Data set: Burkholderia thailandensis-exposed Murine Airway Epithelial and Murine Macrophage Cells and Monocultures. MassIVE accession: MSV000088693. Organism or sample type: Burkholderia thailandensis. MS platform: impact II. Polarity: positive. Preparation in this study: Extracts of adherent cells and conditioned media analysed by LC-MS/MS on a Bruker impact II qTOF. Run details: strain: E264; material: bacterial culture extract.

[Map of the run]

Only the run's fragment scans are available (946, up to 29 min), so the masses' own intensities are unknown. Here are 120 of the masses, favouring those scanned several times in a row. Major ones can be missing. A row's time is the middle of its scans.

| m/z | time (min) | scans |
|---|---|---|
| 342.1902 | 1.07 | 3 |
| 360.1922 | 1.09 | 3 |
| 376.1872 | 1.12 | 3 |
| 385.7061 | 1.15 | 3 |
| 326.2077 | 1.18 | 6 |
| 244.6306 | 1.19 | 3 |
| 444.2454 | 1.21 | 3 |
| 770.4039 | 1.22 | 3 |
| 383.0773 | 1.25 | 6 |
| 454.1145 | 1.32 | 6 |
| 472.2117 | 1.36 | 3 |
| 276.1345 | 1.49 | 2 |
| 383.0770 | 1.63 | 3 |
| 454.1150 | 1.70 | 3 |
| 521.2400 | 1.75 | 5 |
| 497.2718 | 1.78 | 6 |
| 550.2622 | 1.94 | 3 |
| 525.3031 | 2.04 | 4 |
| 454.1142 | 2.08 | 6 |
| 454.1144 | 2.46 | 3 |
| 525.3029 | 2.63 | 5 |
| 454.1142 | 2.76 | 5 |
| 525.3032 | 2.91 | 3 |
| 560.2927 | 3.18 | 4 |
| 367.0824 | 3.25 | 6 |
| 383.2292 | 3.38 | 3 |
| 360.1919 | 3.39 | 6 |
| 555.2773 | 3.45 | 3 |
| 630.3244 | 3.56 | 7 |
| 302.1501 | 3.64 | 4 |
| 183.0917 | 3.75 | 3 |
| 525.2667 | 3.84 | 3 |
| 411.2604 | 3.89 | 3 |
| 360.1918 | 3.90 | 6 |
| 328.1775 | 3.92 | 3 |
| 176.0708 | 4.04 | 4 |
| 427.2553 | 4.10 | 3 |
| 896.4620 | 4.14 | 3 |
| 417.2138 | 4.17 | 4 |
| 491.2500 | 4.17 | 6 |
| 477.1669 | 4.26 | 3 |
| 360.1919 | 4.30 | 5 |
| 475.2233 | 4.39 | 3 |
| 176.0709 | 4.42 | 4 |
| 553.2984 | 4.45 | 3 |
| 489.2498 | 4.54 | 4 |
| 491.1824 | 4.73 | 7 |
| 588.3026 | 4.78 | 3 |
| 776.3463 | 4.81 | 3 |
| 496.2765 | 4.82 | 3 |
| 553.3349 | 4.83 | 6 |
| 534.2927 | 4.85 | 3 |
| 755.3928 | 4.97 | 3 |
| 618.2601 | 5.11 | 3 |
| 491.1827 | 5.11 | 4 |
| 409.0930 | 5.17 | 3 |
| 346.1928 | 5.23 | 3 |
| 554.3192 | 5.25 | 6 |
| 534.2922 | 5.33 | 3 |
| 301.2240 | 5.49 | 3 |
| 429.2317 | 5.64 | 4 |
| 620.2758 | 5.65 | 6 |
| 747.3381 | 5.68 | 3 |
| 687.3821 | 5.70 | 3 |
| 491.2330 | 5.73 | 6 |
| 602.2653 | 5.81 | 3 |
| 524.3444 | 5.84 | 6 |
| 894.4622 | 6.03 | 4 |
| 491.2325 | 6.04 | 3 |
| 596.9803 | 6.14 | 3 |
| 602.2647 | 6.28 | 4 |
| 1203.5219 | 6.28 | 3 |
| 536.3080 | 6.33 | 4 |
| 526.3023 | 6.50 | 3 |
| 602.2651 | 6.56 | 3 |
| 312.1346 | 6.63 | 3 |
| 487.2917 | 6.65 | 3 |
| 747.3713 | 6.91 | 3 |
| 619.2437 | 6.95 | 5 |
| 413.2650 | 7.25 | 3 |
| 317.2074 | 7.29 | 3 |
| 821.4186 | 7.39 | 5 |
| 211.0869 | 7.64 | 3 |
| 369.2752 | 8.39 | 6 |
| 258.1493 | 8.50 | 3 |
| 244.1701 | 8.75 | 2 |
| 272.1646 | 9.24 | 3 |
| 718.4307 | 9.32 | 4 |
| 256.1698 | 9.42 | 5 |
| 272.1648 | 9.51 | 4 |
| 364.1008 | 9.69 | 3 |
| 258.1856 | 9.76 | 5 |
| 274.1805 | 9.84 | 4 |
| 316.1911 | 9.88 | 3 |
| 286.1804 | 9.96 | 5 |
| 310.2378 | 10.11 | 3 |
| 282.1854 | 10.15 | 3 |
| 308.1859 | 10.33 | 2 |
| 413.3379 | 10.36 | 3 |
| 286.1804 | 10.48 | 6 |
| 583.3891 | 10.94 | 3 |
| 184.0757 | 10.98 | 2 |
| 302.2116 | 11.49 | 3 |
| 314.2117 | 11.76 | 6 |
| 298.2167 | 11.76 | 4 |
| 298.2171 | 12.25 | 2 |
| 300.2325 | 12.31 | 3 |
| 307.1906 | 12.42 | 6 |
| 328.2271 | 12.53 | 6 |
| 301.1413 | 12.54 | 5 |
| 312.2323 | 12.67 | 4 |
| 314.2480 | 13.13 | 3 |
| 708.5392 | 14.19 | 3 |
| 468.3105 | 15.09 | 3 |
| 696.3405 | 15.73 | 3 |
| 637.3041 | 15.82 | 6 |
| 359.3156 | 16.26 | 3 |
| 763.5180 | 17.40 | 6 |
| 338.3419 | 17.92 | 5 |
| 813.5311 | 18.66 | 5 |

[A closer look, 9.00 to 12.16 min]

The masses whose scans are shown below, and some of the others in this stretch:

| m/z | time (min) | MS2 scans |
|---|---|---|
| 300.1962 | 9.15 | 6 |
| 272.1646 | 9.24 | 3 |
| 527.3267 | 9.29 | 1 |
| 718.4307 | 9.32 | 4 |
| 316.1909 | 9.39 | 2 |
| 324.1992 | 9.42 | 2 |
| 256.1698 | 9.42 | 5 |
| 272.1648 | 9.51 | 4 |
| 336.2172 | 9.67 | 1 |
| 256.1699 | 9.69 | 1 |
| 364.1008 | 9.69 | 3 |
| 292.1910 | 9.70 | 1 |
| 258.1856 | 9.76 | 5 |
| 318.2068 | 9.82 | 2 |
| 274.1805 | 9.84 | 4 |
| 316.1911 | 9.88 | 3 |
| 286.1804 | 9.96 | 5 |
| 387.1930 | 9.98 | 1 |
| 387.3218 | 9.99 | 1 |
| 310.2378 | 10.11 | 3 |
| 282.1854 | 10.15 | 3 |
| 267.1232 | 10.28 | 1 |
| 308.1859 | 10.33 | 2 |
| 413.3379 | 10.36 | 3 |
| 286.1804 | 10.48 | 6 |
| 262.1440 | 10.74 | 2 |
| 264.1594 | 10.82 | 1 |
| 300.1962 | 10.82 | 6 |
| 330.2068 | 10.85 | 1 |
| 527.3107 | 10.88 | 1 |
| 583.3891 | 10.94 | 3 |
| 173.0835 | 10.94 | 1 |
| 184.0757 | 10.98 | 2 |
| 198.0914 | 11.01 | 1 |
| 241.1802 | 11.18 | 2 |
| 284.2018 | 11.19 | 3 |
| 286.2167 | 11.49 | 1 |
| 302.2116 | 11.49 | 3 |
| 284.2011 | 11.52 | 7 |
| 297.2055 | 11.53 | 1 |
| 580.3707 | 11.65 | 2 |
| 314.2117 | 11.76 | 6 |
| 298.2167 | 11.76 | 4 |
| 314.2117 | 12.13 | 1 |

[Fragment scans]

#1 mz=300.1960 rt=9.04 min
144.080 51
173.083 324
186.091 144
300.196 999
Likely formula C19H25NO2 ([M+H]+, ion C19H26NO2+). Confidence 0.93. Likely class: Quinolines and derivatives. A better scan would help confirm this.
Peak formulas, by exact mass:
300.196 = precursor
186.091 = C12H12NO+
173.083 = C11H11NO+•
144.080 = C10H10N+

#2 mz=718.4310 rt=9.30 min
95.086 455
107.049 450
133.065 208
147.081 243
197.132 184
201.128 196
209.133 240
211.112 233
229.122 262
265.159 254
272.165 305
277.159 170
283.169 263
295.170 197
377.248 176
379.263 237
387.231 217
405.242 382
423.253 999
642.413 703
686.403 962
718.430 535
Losses from the precursor: CH4O to 686.403. Fragments with one fitting formula: 107.049 C7H7O+, 95.086 C7H11+. Tentative formulas, best first: C43H60NO8+ 0.36.

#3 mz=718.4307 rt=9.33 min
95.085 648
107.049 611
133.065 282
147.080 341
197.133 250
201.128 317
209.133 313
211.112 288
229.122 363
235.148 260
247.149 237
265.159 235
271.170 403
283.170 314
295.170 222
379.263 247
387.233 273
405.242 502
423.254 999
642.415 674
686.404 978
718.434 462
Losses from the precursor: CH4O to 686.404. Fragments with one fitting formula: 147.080 C10H11O+, 107.049 C7H7O+, 95.085 C7H11+. Tentative formulas, best first: C36H65NO11P+ 0.24.

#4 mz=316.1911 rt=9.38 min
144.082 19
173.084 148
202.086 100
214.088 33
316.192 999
Likely formula C19H25NO3 ([M+H]+, ion C19H26NO3+). Confidence 0.88. Likely class: Quinolines and derivatives.
Peak formulas, by exact mass:
316.192 = precursor
202.086 = C12H12NO2+
173.084 = C11H11NO+•

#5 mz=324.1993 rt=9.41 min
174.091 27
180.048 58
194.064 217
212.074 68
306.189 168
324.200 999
Tentative composition C18H30NO2S+. Confidence 0.64.
Peak formulas, by exact mass:
324.200 = precursor
306.189 = C18H28NOS+
212.074 = C10H14NO2S+
194.064 = C10H12NOS+
180.048 = C9H10NOS+
174.091 = C11H12NO+

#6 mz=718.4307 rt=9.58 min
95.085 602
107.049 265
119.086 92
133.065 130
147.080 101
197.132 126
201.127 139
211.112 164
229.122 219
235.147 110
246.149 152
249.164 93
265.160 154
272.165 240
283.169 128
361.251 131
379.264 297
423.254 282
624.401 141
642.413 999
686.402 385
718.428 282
Fragments with one fitting formula: 119.086 C9H11+, 95.085 C7H11+.

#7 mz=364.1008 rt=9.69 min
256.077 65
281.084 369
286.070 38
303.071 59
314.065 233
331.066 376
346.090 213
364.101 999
Likely formula C21H17NO3S ([M+H]+, ion C21H18NO3S+). Confidence 0.75.
Peak formulas, by exact mass:
364.101 = precursor
346.090 = C21H16NO2S+
331.066 = C20H13NO2S+•
303.071 = C19H13NOS+•
281.084 = C20H11NO+•
256.077 = C18H10NO+

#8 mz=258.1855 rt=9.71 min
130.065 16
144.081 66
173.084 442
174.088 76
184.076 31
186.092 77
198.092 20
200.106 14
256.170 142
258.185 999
[M+H]+ of C17H23NO, probably HMHQ, CCCCCCCc1[nH]c2ccccc2c(=O)c1C. Confidence 0.81. Likely class: Quinolines and derivatives.
Peak formulas, by exact mass:
258.185 = precursor
186.092 = C12H12NO+ (piece *CCc1[nH]c2ccccc2c(=O)c1C)
173.084 = C11H11NO+•
144.081 = C10H10N+
Structure candidates for C17H23NO [M+H]+, most likely first:
HMHQ, CCCCCCCc1[nH]c2ccccc2c(=O)c1C 0.81
not listed 0.19

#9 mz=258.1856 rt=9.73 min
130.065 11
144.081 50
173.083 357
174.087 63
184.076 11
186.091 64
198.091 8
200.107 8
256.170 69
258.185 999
[M+H]+ of C17H23NO, probably HMHQ, CCCCCCCc1[nH]c2ccccc2c(=O)c1C. Confidence 0.82. Likely class: Quinolines and derivatives.
Peak formulas, by exact mass:
258.185 = precursor
186.091 = C12H12NO+ (piece *CCc1[nH]c2ccccc2c(=O)c1C)
173.083 = C11H11NO+•
144.081 = C10H10N+
Structure candidates for C17H23NO [M+H]+, most likely first:
HMHQ, CCCCCCCc1[nH]c2ccccc2c(=O)c1C 0.82
not listed 0.18

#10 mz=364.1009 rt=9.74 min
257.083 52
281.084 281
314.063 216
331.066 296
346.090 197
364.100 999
Likely formula C21H17NO3S ([M+H]+, ion C21H18NO3S+). A better scan would help confirm this. Confidence 0.73.
Peak formulas, by exact mass:
364.100 = precursor
346.090 = C21H16NO2S+
331.066 = C20H13NO2S+•
314.063 = C20H12NOS+
281.084 = C20H11NO+•
257.083 = C18H11NO+•

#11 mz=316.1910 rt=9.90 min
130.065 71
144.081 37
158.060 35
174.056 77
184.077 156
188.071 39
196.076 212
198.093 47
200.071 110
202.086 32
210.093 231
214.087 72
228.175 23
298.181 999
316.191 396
Likely formula C19H25NO3 ([M+H]+, ion C19H26NO3+). Confidence 0.85.
Peak formulas, by exact mass:
316.191 = precursor
298.181 = C19H24NO2+
214.087 = C13H12NO2+
200.071 = C12H10NO2+
184.077 = C12H10NO+
174.056 = C10H8NO2+
130.065 = C9H8N+

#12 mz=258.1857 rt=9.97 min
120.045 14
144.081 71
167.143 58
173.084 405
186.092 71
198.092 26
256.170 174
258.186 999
[M+H]+ of C17H23NO, probably HMHQ, CCCCCCCc1[nH]c2ccccc2c(=O)c1C. Confidence 0.79. Likely class: Quinolines and derivatives.
Peak formulas, by exact mass:
258.186 = precursor
173.084 = C11H11NO+•
167.143 = C11H19O+
144.081 = C10H10N+
Structure candidates for C17H23NO [M+H]+, most likely first:
HMHQ, CCCCCCCc1[nH]c2ccccc2c(=O)c1C 0.79
not listed 0.21

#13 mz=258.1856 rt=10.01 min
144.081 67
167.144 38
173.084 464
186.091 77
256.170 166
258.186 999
[M+H]+ of C17H23NO; best candidate, uncertain: HMHQ, CCCCCCCc1[nH]c2ccccc2c(=O)c1C. Confidence 0.61. Likely class: Quinolines and derivatives.
Peak formulas, by exact mass:
258.186 = precursor
186.091 = C12H12NO+
173.084 = C11H11NO+•
167.144 = C11H19O+
144.081 = C10H10N+
Structure candidates for C17H23NO [M+H]+, most likely first:
HMHQ, CCCCCCCc1[nH]c2ccccc2c(=O)c1C 0.61
2-n-octyl-4-hydroxyquinoline, CCCCCCCCc1cc(=O)c2ccccc2[nH]1 0.05
2-(5-methylheptyl)-1H-quinolin-4-one, CCC(C)CCCCc1cc(=O)c2ccccc2[nH]1 0.05
2-(6-methylheptyl)-1H-quinolin-4-one, CC(C)CCCCCc1cc(=O)c2ccccc2[nH]1 0.03
not listed 0.26

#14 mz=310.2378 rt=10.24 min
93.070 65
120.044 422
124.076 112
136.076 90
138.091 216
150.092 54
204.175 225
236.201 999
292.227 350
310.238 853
Likely formula C18H31NO3 ([M+H]+, ion C18H32NO3+). Confidence 0.84.
Peak formulas, by exact mass:
310.238 = precursor
292.227 = C18H30NO2+
236.201 = C15H26NO+
204.175 = C14H22N+
150.092 = C9H12NO+
138.091 = C8H12NO+
136.076 = C8H10NO+
124.076 = C7H10NO+
120.044 = C7H6NO+
93.070 = C7H9+

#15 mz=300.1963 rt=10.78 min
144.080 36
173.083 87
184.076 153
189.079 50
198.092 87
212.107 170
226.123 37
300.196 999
Tentative formulas, best first: C19H26NO2+ 0.83. The first would be C19H25NO2 as [M+H]+. If C19H26NO2+: peaks explained: 226.123 C15H16NO+, 212.107 C14H14NO+, 198.092 C13H12NO+, 184.076 C12H10NO+, 144.080 C10H10N+. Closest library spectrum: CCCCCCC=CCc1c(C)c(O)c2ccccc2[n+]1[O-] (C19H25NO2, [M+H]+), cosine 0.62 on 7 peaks; too weak to name it.

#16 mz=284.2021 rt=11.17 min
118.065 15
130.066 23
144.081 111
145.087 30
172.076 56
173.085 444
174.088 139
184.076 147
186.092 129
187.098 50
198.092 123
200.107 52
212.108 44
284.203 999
Fragments with one fitting formula: 144.081 C10H10N+, 130.066 C9H8N+.

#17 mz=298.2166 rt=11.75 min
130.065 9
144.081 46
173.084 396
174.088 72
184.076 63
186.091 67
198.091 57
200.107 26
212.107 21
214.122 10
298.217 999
Likely formula C20H27NO ([M+H]+, ion C20H28NO+). Confidence 0.97. Likely class: Quinolines and derivatives.
Peak formulas, by exact mass:
298.217 = precursor
212.107 = C14H14NO+
200.107 = C13H14NO+
198.091 = C13H12NO+
186.091 = C12H12NO+
184.076 = C12H10NO+
173.084 = C11H11NO+•
144.081 = C10H10N+
Structure candidates for C20H27NO [M+H]+, most likely first:
2-dec-2-enyl-3-methyl-1H-quinolin-4-one, CCCCCCCC=CCc1[nH]c2ccccc2c(=O)c1C (in silico) 0.08
3-ethyl-2-non-2-enyl-1H-quinolin-4-one, CCCCCCC=CCc1[nH]c2ccccc2c(=O)c1CC 0.07
1,3-dimethyl-2-[(E)-non-2-enyl]quinolin-4-one, CCCCCCC=CCc1c(C)c(=O)c2ccccc2n1C 0.04
not listed 0.81

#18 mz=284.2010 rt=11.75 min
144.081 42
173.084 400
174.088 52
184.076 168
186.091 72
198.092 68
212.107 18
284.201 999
Ion C19H26NO+; neutral C19H25NO, RDBE 8; structure open.
Peak formulas, by exact mass:
284.201 = precursor
212.107 = C14H14NO+
198.092 = C13H12NO+
186.091 = C12H12NO+
184.076 = C12H10NO+
173.084 = C11H11NO+•
144.081 = C10H10N+

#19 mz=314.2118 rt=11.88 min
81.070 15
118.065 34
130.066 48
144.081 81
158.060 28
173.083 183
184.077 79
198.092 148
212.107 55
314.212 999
Best formula C20H27NO2 as [M+H]+; not identified further.
Peak formulas, by exact mass:
314.212 = precursor
212.107 = C14H14NO+
198.092 = C13H12NO+
173.083 = C11H11NO+•
158.060 = C10H8NO+
144.081 = C10H10N+
130.066 = C9H8N+
118.065 = C8H8N+
81.070 = C6H9+

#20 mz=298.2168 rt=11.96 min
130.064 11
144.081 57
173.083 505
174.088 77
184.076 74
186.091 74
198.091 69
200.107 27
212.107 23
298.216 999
Likely formula C20H27NO ([M+H]+, ion C20H28NO+). Confidence 0.97. Likely class: Quinolines and derivatives.
Peak formulas, by exact mass:
298.216 = precursor
212.107 = C14H14NO+
200.107 = C13H14NO+
198.091 = C13H12NO+
186.091 = C12H12NO+
184.076 = C12H10NO+
173.083 = C11H11NO+•
144.081 = C10H10N+
Structure candidates for C20H27NO [M+H]+, most likely first:
2-dec-2-enyl-3-methyl-1H-quinolin-4-one, CCCCCCCC=CCc1[nH]c2ccccc2c(=O)c1C (in silico) 0.08
3-ethyl-2-non-2-enyl-1H-quinolin-4-one, CCCCCCC=CCc1[nH]c2ccccc2c(=O)c1CC 0.07
1,3-dimethyl-2-[(E)-non-2-enyl]quinolin-4-one, CCCCCCC=CCc1c(C)c(=O)c2ccccc2n1C 0.04
not listed 0.81

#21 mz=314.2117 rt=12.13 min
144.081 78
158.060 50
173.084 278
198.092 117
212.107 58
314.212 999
Likely formula C20H27NO2 ([M+H]+, ion C20H28NO2+). Confidence 0.92. Likely class: Quinolines and derivatives.
Peak formulas, by exact mass:
314.212 = precursor
212.107 = C14H14NO+
198.092 = C13H12NO+
173.084 = C11H11NO+•
158.060 = C10H8NO+
144.081 = C10H10N+
Structure candidates for C20H27NO2 [M+H]+, most likely first:
1-methoxy-3-methyl-2-[(E)-non-2-enyl]quinolin-4-one, CCCCCCC=CCc1c(C)c(=O)c2ccccc2n1OC 0.36
3-ethyl-2-[(E)-1-hydroxynon-2-enyl]-1H-quinolin-4-one, CCCCCCC=CC(O)c1[nH]c2ccccc2c(=O)c1CC 0.14
CCCCC(O)CCC=CCc1[nH]c2ccccc2c(=O)c1C (in silico) 0.07
not listed 0.43

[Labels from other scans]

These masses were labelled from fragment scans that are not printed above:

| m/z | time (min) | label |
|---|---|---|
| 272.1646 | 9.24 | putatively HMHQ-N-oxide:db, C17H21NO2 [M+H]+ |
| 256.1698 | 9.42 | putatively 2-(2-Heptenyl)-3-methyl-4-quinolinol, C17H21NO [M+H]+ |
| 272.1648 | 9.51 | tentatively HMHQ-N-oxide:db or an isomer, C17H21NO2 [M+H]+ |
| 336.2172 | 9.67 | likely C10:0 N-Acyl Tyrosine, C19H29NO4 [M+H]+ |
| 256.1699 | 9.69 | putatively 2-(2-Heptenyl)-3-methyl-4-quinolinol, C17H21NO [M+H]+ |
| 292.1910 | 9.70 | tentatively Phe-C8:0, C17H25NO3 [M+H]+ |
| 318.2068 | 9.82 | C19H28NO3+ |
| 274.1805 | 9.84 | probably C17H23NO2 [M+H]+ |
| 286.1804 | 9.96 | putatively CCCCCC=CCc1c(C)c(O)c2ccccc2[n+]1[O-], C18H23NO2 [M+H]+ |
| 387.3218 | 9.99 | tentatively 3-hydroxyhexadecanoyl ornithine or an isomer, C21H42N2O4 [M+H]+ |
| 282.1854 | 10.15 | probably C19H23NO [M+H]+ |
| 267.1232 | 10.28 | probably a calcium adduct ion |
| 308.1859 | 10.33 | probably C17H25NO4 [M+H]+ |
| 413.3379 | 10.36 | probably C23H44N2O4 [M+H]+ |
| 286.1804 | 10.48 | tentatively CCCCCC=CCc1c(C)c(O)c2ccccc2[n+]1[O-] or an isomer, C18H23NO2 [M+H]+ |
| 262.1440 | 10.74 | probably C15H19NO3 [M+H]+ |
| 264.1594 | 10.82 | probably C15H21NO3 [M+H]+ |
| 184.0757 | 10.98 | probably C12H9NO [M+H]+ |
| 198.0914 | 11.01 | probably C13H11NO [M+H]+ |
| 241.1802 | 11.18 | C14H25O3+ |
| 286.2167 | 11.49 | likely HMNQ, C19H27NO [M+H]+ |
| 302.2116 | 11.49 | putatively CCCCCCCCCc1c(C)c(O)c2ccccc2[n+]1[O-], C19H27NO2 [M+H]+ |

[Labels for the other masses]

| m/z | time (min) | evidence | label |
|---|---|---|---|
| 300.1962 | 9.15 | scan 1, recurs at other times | probably C19H25NO2 [M+H]+ (perhaps background, or a peak's tail) |
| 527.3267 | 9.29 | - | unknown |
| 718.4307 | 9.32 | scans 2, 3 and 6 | unknown |
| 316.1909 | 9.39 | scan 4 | probably C19H25NO3 [M+H]+ |
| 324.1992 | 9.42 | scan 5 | tentatively C18H30NO2S+ |
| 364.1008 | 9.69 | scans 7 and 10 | probably C21H17NO3S [M+H]+ |
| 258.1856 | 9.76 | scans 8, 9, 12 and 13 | likely HMHQ, C17H23NO [M+H]+ |
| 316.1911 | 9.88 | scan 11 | probably C19H25NO3 [M+H]+ |
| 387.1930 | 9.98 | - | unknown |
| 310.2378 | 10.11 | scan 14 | probably C18H31NO3 [M+H]+ |
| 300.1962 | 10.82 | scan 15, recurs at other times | unknown (perhaps background, or a peak's tail) |
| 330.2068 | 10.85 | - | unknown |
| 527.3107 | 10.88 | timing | probably [2M+H]+ of the molecule that gives 264.1594 (C15H21NO3) |
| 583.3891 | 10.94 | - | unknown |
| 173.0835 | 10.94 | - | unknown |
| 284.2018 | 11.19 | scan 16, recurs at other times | unknown (perhaps background, or a peak's tail) |
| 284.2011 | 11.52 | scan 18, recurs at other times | C19H26NO+ (perhaps background, or a peak's tail) |
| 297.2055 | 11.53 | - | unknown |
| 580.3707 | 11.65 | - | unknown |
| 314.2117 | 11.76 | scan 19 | probably C20H27NO2 [M+H]+ |
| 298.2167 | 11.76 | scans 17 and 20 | probably C20H27NO [M+H]+ |
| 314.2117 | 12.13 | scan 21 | probably C20H27NO2 [M+H]+ |

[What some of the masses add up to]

- At 10.82 min, 2 masses probably come from one molecule, C15H21NO3: 264.1594 [M+H]+ and 527.3107 [2M+H]+.